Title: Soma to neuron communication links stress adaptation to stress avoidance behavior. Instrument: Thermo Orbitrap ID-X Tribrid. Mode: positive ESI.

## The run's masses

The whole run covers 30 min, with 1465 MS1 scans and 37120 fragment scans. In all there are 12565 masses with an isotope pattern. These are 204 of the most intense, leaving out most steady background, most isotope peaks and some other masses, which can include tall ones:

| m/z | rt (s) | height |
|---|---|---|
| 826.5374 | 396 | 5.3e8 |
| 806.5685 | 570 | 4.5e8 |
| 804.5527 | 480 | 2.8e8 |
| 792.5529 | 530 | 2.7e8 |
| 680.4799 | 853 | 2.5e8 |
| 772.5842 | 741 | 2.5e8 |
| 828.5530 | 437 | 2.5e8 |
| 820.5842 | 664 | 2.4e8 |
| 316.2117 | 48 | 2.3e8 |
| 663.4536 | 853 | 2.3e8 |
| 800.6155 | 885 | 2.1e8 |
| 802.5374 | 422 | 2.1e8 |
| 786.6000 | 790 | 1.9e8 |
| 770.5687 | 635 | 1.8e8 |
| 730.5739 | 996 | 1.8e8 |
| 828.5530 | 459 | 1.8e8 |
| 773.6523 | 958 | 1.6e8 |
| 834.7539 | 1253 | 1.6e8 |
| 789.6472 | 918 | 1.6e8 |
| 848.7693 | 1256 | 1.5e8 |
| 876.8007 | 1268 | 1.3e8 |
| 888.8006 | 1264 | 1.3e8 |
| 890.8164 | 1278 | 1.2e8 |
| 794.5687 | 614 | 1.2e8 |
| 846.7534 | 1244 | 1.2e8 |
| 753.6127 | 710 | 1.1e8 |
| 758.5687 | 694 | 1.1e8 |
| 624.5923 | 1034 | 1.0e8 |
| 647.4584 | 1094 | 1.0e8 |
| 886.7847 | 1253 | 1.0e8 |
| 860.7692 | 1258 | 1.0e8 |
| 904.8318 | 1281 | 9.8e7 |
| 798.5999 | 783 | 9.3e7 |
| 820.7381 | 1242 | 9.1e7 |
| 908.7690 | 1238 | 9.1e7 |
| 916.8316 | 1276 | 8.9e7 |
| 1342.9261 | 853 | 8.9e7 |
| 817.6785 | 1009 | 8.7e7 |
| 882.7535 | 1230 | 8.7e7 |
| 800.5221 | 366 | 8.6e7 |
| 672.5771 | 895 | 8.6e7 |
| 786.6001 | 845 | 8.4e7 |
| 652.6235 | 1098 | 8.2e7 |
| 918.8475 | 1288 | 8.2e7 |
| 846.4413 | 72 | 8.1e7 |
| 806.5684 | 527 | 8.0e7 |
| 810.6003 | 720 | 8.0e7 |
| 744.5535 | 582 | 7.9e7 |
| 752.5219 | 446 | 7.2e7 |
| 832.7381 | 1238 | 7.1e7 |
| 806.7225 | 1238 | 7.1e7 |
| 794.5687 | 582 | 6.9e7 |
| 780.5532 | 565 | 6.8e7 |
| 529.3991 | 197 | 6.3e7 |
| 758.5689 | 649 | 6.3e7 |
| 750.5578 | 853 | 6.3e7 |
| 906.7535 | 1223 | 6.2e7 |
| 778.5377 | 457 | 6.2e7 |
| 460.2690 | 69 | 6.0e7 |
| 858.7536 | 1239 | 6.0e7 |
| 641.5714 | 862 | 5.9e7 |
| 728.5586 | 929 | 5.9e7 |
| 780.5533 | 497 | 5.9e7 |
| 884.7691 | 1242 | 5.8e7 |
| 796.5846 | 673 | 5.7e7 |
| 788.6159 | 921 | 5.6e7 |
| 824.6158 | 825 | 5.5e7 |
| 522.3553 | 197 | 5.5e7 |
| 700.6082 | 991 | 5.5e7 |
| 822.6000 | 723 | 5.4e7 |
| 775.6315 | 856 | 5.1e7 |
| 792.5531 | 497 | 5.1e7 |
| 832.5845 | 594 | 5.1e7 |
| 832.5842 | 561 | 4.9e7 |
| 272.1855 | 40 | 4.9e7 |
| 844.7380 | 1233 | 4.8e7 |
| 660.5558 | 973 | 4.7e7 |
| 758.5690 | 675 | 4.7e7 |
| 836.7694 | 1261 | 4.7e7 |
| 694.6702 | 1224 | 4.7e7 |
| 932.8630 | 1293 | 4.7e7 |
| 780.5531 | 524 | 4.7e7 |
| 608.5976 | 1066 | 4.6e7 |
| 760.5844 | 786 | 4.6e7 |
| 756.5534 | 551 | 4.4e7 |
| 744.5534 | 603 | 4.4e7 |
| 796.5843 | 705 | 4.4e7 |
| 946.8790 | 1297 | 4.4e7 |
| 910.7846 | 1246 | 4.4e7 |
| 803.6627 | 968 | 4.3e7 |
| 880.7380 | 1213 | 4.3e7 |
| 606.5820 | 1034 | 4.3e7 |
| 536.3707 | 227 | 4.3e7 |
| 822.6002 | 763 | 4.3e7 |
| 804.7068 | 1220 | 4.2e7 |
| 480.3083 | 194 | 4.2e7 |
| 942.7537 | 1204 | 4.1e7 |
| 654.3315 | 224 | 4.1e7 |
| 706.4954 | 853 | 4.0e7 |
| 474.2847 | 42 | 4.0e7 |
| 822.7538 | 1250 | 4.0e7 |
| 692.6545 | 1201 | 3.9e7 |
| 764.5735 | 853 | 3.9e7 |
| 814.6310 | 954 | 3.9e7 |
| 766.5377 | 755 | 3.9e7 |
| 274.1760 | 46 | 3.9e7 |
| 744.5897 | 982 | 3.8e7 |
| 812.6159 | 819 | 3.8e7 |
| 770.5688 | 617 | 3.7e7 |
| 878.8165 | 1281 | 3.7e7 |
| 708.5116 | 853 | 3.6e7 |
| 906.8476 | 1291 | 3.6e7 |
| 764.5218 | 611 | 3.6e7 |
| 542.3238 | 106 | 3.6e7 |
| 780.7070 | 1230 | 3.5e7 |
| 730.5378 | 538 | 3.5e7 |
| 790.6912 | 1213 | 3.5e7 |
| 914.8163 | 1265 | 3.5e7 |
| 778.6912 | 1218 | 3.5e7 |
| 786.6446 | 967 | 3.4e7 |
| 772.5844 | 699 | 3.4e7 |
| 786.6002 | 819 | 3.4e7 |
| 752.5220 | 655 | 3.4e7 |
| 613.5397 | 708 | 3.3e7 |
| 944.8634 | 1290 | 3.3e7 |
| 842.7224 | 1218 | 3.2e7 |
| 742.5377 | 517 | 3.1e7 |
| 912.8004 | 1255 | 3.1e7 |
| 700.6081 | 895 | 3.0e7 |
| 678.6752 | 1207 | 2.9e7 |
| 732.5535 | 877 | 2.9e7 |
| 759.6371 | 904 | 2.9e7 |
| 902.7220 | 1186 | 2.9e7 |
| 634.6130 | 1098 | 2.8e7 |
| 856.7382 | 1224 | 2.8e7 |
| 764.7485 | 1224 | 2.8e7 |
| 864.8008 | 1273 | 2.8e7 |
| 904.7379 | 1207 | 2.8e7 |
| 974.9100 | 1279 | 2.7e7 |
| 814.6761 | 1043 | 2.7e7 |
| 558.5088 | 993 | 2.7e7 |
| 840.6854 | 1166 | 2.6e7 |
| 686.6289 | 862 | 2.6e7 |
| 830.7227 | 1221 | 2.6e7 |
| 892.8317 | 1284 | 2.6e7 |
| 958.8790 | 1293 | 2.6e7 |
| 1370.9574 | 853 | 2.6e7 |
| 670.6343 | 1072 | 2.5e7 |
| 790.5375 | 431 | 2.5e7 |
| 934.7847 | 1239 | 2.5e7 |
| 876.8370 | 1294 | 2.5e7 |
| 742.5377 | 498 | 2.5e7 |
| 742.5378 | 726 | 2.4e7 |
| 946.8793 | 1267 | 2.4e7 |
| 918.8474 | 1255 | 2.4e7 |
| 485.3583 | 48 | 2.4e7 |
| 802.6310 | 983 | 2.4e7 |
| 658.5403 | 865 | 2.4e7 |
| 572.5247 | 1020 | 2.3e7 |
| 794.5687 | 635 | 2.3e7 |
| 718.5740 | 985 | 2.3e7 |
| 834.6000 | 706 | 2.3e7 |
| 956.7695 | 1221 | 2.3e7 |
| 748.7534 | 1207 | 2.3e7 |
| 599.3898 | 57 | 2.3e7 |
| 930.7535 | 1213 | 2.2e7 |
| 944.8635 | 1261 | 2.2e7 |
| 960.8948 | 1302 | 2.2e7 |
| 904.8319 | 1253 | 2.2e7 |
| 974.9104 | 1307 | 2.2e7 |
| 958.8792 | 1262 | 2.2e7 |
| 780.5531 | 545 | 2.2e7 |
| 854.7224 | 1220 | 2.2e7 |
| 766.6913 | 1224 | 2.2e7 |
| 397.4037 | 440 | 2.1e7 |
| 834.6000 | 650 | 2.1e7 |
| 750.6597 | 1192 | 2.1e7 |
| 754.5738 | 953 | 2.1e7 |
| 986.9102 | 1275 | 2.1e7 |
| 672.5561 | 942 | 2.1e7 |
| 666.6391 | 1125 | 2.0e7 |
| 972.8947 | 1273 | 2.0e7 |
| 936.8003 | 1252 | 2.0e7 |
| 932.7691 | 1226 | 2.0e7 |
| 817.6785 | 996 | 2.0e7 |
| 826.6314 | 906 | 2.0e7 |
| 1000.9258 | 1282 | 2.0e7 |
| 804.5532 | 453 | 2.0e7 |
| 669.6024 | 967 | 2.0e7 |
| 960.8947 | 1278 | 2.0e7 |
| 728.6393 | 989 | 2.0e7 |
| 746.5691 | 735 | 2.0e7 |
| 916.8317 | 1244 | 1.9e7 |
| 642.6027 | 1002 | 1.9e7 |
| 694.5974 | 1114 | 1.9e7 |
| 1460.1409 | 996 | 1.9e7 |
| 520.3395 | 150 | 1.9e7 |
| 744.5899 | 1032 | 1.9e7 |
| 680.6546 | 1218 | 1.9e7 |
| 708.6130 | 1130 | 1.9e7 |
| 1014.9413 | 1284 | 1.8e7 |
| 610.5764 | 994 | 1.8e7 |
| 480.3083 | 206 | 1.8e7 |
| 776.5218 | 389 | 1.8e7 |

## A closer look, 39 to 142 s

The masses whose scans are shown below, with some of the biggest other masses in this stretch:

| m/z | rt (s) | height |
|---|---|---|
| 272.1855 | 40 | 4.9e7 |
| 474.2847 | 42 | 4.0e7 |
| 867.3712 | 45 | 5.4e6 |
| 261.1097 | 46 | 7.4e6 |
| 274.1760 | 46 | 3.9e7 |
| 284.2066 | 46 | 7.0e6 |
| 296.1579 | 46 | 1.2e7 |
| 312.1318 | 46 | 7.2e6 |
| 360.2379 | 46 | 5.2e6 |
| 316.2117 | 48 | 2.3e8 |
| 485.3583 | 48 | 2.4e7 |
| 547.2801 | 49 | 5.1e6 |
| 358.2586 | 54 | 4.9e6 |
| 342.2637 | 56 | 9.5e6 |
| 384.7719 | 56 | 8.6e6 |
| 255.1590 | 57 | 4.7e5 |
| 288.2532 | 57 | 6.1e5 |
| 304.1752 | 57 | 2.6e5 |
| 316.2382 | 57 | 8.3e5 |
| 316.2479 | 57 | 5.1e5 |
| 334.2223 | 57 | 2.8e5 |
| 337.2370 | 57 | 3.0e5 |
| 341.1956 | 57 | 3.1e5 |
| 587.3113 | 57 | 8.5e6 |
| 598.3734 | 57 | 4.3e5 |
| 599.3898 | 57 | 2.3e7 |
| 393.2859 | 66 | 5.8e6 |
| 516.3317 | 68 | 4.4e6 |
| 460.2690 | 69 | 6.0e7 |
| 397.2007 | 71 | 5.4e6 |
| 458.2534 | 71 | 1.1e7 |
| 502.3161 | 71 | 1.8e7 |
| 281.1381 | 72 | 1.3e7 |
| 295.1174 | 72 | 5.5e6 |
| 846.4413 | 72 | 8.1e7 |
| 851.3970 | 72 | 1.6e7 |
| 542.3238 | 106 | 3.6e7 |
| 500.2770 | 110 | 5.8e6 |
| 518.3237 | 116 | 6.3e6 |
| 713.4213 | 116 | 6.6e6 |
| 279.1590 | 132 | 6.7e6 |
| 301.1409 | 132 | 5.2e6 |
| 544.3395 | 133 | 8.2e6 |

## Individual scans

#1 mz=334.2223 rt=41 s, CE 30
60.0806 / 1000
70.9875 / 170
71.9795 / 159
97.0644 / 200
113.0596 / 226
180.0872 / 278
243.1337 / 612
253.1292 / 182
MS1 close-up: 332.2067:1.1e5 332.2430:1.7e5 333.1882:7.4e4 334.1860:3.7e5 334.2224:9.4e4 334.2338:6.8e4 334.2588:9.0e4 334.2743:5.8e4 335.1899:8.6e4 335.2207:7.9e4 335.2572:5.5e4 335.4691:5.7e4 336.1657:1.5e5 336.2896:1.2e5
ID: Best ion formula, uncertain: C16H32NO6+. A better scan would help confirm this. The spectrum may be mixed.
Peak assignments: 60.0806 C3H10N+; 97.0644 C6H9O+; 113.0596 C6H9O2+; 180.0872 C6H14NO5+ (loss of C10H18O)

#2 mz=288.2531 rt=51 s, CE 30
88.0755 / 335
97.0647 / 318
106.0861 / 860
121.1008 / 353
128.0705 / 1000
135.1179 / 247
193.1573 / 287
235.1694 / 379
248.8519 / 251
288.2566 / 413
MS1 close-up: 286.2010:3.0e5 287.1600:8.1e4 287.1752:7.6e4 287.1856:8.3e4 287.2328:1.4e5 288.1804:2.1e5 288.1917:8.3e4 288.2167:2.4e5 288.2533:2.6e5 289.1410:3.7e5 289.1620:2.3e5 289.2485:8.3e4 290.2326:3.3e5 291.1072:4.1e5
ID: Best ion formula, uncertain: C16H34NO3+. The spectrum may be mixed.
Peak assignments: 88.0755 C4H10NO+; 97.0647 C6H9O+; 106.0861 C4H12NO2+ (loss of C12H22O); 121.1008 C9H13+; 128.0705 C6H10NO2+; 193.1573 C13H21O+
Possible structures (probability): CCCCCCCCCCCC(=O)OCC=CCO as [M+NH4]+ (in silico) (10%); Lauryl diethanolamide, CCCCCCCCCCCC(=O)N(CCO)CCO as [M+H]+ (4%); not listed (86%)

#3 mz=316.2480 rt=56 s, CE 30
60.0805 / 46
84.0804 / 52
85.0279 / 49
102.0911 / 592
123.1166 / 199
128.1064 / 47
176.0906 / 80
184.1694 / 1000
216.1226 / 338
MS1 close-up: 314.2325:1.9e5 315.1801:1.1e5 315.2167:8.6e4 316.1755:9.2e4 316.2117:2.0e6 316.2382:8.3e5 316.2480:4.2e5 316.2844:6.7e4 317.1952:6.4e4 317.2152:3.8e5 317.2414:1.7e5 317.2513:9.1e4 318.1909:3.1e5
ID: Best ion formula, uncertain: C17H34NO4+. The spectrum may be mixed.
Peak assignments: 60.0805 C3H10N+; 84.0804 C5H10N+; 85.0279 C4H5O2+; 102.0911 C5H12NO+; 123.1166 C9H15+ (loss of C8H19NO4); 128.1064 C7H14NO+ (loss of C10H20O3); 176.0906 C7H14NO4+ (loss of C10H20); 184.1694 C11H22NO+ (loss of C6H12O3); 216.1226 C10H18NO4+ (loss of C7H16)

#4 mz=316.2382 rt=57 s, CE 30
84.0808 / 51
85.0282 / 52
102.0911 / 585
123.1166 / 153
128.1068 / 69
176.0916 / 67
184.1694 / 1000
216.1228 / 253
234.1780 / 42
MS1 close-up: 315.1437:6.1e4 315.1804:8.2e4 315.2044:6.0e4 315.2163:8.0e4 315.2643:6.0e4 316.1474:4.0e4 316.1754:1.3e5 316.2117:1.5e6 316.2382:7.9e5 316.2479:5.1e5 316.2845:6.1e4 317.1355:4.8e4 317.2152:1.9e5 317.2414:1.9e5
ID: Tentative formulas, best first: C19H30N3O+, score 0.84. The first would be C19H29N3O as [M+H]+. Under C19H30N3O+: fragments: 184.1694 C11H22NO+, 128.1068 C7H14NO+, 123.1166 C9H15+, 102.0911 C5H12NO+, 84.0808 C5H10N+. The spectrum may be mixed.

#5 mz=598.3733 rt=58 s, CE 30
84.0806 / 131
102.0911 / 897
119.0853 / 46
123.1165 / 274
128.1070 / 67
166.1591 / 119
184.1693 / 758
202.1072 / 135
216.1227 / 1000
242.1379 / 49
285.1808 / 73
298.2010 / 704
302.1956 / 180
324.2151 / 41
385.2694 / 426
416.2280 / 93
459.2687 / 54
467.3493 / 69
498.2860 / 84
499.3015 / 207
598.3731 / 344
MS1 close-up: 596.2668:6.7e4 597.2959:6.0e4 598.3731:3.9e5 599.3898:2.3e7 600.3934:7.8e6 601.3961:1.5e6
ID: Fragments with one fitting formula: 166.1591 C11H20N+, 128.1070 C7H14NO+, 123.1165 C9H15+, 102.0911 C5H12NO+, 84.0806 C5H10N+.

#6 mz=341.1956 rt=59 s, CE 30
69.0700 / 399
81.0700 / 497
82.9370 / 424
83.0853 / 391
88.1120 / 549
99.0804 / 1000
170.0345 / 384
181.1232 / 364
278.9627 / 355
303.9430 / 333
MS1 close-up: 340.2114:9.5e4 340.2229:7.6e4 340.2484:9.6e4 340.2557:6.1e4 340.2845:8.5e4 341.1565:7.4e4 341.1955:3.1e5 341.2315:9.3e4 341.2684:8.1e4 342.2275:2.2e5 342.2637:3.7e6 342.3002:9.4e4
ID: Best ion formula, uncertain: C18H29O6+. A better scan would help confirm this.

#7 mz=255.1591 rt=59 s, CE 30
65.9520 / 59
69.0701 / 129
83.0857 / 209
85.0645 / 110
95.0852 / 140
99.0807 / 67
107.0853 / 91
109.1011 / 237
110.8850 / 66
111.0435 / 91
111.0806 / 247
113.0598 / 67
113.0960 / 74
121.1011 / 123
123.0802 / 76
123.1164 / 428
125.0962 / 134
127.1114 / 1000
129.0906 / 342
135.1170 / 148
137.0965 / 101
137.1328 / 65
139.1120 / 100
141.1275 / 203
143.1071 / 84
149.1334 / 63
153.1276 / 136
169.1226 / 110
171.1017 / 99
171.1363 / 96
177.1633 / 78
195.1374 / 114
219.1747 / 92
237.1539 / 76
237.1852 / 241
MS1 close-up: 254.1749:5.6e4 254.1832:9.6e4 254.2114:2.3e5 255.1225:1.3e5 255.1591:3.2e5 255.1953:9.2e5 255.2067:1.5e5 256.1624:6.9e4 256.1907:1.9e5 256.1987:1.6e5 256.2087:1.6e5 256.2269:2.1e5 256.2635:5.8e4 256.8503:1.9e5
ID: Likely formula C14H22O4 ([M+H]+, ion C14H23O4+). The spectrum may be mixed.
Peak assignments: 69.0701 C5H9+ (loss of C9H14O4); 83.0857 C6H11+ (loss of C8H12O4); 85.0645 C5H9O+ (loss of C9H14O3); 95.0852 C7H11+ (loss of C7H12O4); 99.0807 C6H11O+ (loss of C8H12O3); 107.0853 C8H11+ (loss of C6H12O4); 109.1011 C8H13+ (loss of C6H10O4); 111.0435 C6H7O2+ (loss of C8H16O2); 111.0806 C7H11O+ (loss of C7H12O3); 113.0598 C6H9O2+ (loss of C8H14O2); 113.0960 C7H13O+ (loss of C7H10O3); 121.1011 C9H13+ (loss of C5H10O4); 123.0802 C8H11O+ (loss of C6H12O3); 123.1164 C9H15+ (loss of C5H8O4); 125.0962 C8H13O+ (loss of C6H10O3); 127.1114 C8H15O+ (loss of C6H8O3); 129.0906 C7H13O2+ (loss of C7H10O2); 135.1170 C10H15+ (loss of C4H8O4); 137.0965 C9H13O+ (loss of C5H10O3); 137.1328 C10H17+ (loss of C4H6O4); 139.1120 C9H15O+ (loss of C5H8O3); 141.1275 C9H17O+ (loss of C5H6O3); 143.1071 C8H15O2+ (loss of C6H8O2); 153.1276 C10H17O+ (loss of C4H6O3); 169.1226 C10H17O2+ (loss of C4H6O2); 171.1017 C9H15O3+ (loss of C5H8O); 177.1633 C13H21+ (loss of CH2O4); 195.1374 C12H19O2+ (loss of C2H4O2)

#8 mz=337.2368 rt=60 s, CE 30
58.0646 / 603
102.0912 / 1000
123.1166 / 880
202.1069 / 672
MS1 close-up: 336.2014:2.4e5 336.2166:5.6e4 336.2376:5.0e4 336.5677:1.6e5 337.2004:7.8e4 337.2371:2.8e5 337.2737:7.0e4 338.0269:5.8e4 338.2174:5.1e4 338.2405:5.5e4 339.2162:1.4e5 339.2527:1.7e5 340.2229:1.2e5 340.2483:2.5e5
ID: Best ion formula, uncertain: C20H33O4+. A better scan would help confirm this. The spectrum may be mixed.

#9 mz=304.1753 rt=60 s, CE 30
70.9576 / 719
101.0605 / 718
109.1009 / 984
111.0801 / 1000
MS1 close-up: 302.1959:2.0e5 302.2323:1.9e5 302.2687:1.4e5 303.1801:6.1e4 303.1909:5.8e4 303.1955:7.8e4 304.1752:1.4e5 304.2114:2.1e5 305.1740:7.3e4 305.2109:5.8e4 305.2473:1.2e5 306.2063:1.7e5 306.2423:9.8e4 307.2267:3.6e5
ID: Best ion formula, uncertain: C14H26NO6+. The spectrum may be mixed.
Peak assignments: 109.1009 C8H13+ (loss of C6H13NO6); 111.0801 C7H11O+ (loss of C7H15NO5)

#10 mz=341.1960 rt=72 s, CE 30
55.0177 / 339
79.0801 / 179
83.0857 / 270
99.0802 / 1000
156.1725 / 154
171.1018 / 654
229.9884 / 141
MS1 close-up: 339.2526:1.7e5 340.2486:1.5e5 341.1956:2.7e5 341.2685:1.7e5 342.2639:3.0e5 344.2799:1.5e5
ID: Best ion formula, uncertain: C18H29O6+.
Peak assignments: 55.0177 C3H3O+; 83.0857 C6H11+; 99.0802 C6H11O+; 171.1018 C9H15O3+ (loss of C9H14O3)

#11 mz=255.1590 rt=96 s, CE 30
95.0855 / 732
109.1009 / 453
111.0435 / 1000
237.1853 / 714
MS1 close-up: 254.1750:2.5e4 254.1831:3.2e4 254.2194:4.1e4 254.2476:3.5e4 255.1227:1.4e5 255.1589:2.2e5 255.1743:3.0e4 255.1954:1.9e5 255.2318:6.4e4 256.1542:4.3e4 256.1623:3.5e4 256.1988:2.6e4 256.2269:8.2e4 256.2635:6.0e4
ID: Best ion formula, uncertain: C14H23O4+. The spectrum may be mixed.
Peak assignments: 95.0855 C7H11+ (loss of C7H12O4); 109.1009 C8H13+ (loss of C6H10O4); 111.0435 C6H7O2+ (loss of C8H16O2)

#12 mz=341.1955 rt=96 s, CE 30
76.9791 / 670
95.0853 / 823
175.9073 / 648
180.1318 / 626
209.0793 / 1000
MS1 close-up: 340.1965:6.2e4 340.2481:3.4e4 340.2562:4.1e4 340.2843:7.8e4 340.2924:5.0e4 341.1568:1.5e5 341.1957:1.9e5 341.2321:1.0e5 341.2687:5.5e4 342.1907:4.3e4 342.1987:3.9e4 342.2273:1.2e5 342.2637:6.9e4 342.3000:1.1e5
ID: Best ion formula, uncertain: C18H29O6+. The spectrum may be mixed.

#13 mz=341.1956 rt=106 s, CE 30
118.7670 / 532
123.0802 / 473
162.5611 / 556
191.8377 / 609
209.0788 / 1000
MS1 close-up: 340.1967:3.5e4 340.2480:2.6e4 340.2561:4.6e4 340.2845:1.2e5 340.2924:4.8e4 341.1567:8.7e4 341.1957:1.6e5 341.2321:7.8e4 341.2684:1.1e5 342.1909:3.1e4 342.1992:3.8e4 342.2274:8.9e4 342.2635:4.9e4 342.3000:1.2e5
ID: Best ion formula, uncertain: C18H29O6+. A better scan would help confirm this. Much of the strong signal is not assigned to this ion. The spectrum may be mixed.

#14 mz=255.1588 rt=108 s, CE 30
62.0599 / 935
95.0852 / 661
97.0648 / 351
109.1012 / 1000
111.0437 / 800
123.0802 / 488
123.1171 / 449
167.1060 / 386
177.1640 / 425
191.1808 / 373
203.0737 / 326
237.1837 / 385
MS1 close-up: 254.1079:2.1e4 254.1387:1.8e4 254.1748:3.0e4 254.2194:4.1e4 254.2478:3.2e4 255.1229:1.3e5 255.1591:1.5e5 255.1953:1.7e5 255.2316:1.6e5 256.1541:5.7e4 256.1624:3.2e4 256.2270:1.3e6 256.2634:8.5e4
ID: Best ion formula, uncertain: C14H23O4+. The spectrum may be mixed.
Peak assignments: 95.0852 C7H11+ (loss of C7H12O4); 97.0648 C6H9O+ (loss of C8H14O3); 109.1012 C8H13+ (loss of C6H10O4); 111.0437 C6H7O2+ (loss of C8H16O2); 123.0802 C8H11O+ (loss of C6H12O3); 123.1171 C9H15+ (loss of C5H8O4); 167.1060 C10H15O2+ (loss of C4H8O2); 177.1640 C13H21+ (loss of CH2O4)

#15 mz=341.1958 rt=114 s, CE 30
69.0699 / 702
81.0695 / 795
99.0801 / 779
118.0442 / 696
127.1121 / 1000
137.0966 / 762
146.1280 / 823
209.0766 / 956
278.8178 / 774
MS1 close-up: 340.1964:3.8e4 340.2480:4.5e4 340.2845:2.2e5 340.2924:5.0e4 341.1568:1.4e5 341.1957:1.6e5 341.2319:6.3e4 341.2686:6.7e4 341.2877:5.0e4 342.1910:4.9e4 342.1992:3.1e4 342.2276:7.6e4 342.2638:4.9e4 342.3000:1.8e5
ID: Best ion formula, uncertain: C18H29O6+. A better scan would help confirm this. The spectrum may be mixed.
Peak assignments: 69.0699 C5H9+; 81.0695 C6H9+; 99.0801 C6H11O+; 127.1121 C8H15O+; 137.0966 C9H13O+

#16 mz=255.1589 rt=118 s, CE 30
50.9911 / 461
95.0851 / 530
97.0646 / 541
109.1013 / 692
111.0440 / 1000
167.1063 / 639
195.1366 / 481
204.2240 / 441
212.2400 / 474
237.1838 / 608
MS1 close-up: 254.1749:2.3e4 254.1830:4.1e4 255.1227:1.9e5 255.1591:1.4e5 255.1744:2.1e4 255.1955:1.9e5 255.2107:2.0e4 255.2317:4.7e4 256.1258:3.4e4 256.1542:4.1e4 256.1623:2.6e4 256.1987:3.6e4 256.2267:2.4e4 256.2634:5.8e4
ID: Best ion formula, uncertain: C14H23O4+. The spectrum may be mixed.
Peak assignments: 95.0851 C7H11+ (loss of C7H12O4); 97.0646 C6H9O+ (loss of C8H14O3); 109.1013 C8H13+ (loss of C6H10O4); 111.0440 C6H7O2+ (loss of C8H16O2); 167.1063 C10H15O2+ (loss of C4H8O2); 195.1366 C12H19O2+ (loss of C2H4O2)

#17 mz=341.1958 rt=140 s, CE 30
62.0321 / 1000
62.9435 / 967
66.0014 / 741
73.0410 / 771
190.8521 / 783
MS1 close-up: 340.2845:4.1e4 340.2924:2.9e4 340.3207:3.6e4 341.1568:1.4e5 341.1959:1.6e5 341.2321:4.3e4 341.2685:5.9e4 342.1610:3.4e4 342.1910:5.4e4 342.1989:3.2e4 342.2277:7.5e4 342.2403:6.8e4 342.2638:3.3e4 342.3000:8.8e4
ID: Best ion formula, uncertain: C18H29O6+. A better scan would help confirm this. Much of the strong signal is not assigned to this ion. The spectrum may be mixed.

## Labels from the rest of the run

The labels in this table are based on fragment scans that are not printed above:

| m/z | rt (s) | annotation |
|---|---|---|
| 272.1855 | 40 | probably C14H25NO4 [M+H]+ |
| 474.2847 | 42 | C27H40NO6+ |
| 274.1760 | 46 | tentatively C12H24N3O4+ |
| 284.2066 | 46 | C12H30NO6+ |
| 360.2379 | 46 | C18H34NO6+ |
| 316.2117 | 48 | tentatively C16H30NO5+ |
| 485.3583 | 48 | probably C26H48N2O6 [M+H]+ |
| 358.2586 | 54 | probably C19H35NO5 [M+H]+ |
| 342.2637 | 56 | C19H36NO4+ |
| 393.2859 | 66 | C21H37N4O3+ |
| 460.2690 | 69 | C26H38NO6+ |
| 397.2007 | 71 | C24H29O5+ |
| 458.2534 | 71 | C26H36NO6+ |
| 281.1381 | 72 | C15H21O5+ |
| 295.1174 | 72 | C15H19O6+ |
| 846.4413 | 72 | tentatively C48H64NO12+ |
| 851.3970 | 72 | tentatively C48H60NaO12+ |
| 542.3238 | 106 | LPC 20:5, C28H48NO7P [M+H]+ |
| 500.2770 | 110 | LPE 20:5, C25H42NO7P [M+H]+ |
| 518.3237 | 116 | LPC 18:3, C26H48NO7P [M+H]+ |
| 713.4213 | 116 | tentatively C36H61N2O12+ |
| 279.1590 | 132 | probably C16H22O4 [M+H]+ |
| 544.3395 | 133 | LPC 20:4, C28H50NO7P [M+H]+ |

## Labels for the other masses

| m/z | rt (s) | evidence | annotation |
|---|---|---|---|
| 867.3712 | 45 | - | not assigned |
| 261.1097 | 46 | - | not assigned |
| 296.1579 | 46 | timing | probably [M+Na]+ of the molecule that gives 274.1760 (tentatively C12H23N3O4) |
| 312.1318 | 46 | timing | probably [M+K]+ of the molecule that gives 274.1760 (tentatively C12H23N3O4) |
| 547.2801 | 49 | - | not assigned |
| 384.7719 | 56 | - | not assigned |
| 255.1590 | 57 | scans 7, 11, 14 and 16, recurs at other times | probably C14H22O4 [M+H]+ (the spectrum may be mixed) (perhaps background, or a peak's tail) |
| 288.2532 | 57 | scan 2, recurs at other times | tentatively C16H34NO3+ (the spectrum may be mixed) (perhaps background, or a peak's tail) |
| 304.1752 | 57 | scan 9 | tentatively C14H26NO6+ (the spectrum may be mixed) |
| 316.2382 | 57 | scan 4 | not assigned |
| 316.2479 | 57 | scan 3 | tentatively C17H34NO4+ (the spectrum may be mixed) |
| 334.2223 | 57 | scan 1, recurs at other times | tentatively C16H32NO6+ (the spectrum may be mixed) (perhaps background, or a peak's tail) |
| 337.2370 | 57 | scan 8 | tentatively C20H33O4+ (the spectrum may be mixed) |
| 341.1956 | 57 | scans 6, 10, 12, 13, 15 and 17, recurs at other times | tentatively C18H29O6+ (perhaps background, or a peak's tail) |
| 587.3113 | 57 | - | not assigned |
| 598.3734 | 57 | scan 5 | not assigned |
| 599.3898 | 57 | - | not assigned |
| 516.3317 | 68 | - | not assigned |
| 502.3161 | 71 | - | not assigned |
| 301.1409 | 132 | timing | probably [M+Na]+ of the molecule that gives 279.1590 (C16H22O4) |

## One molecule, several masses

- At 46 s, 3 masses probably come from one molecule, C12H23N3O4: 274.1760 [M+H]+, 296.1579 [M+Na]+ and 312.1318 [M+K]+.
- At 132 s, 2 masses probably come from one molecule, C16H22O4: 279.1590 [M+H]+ and 301.1409 [M+Na]+.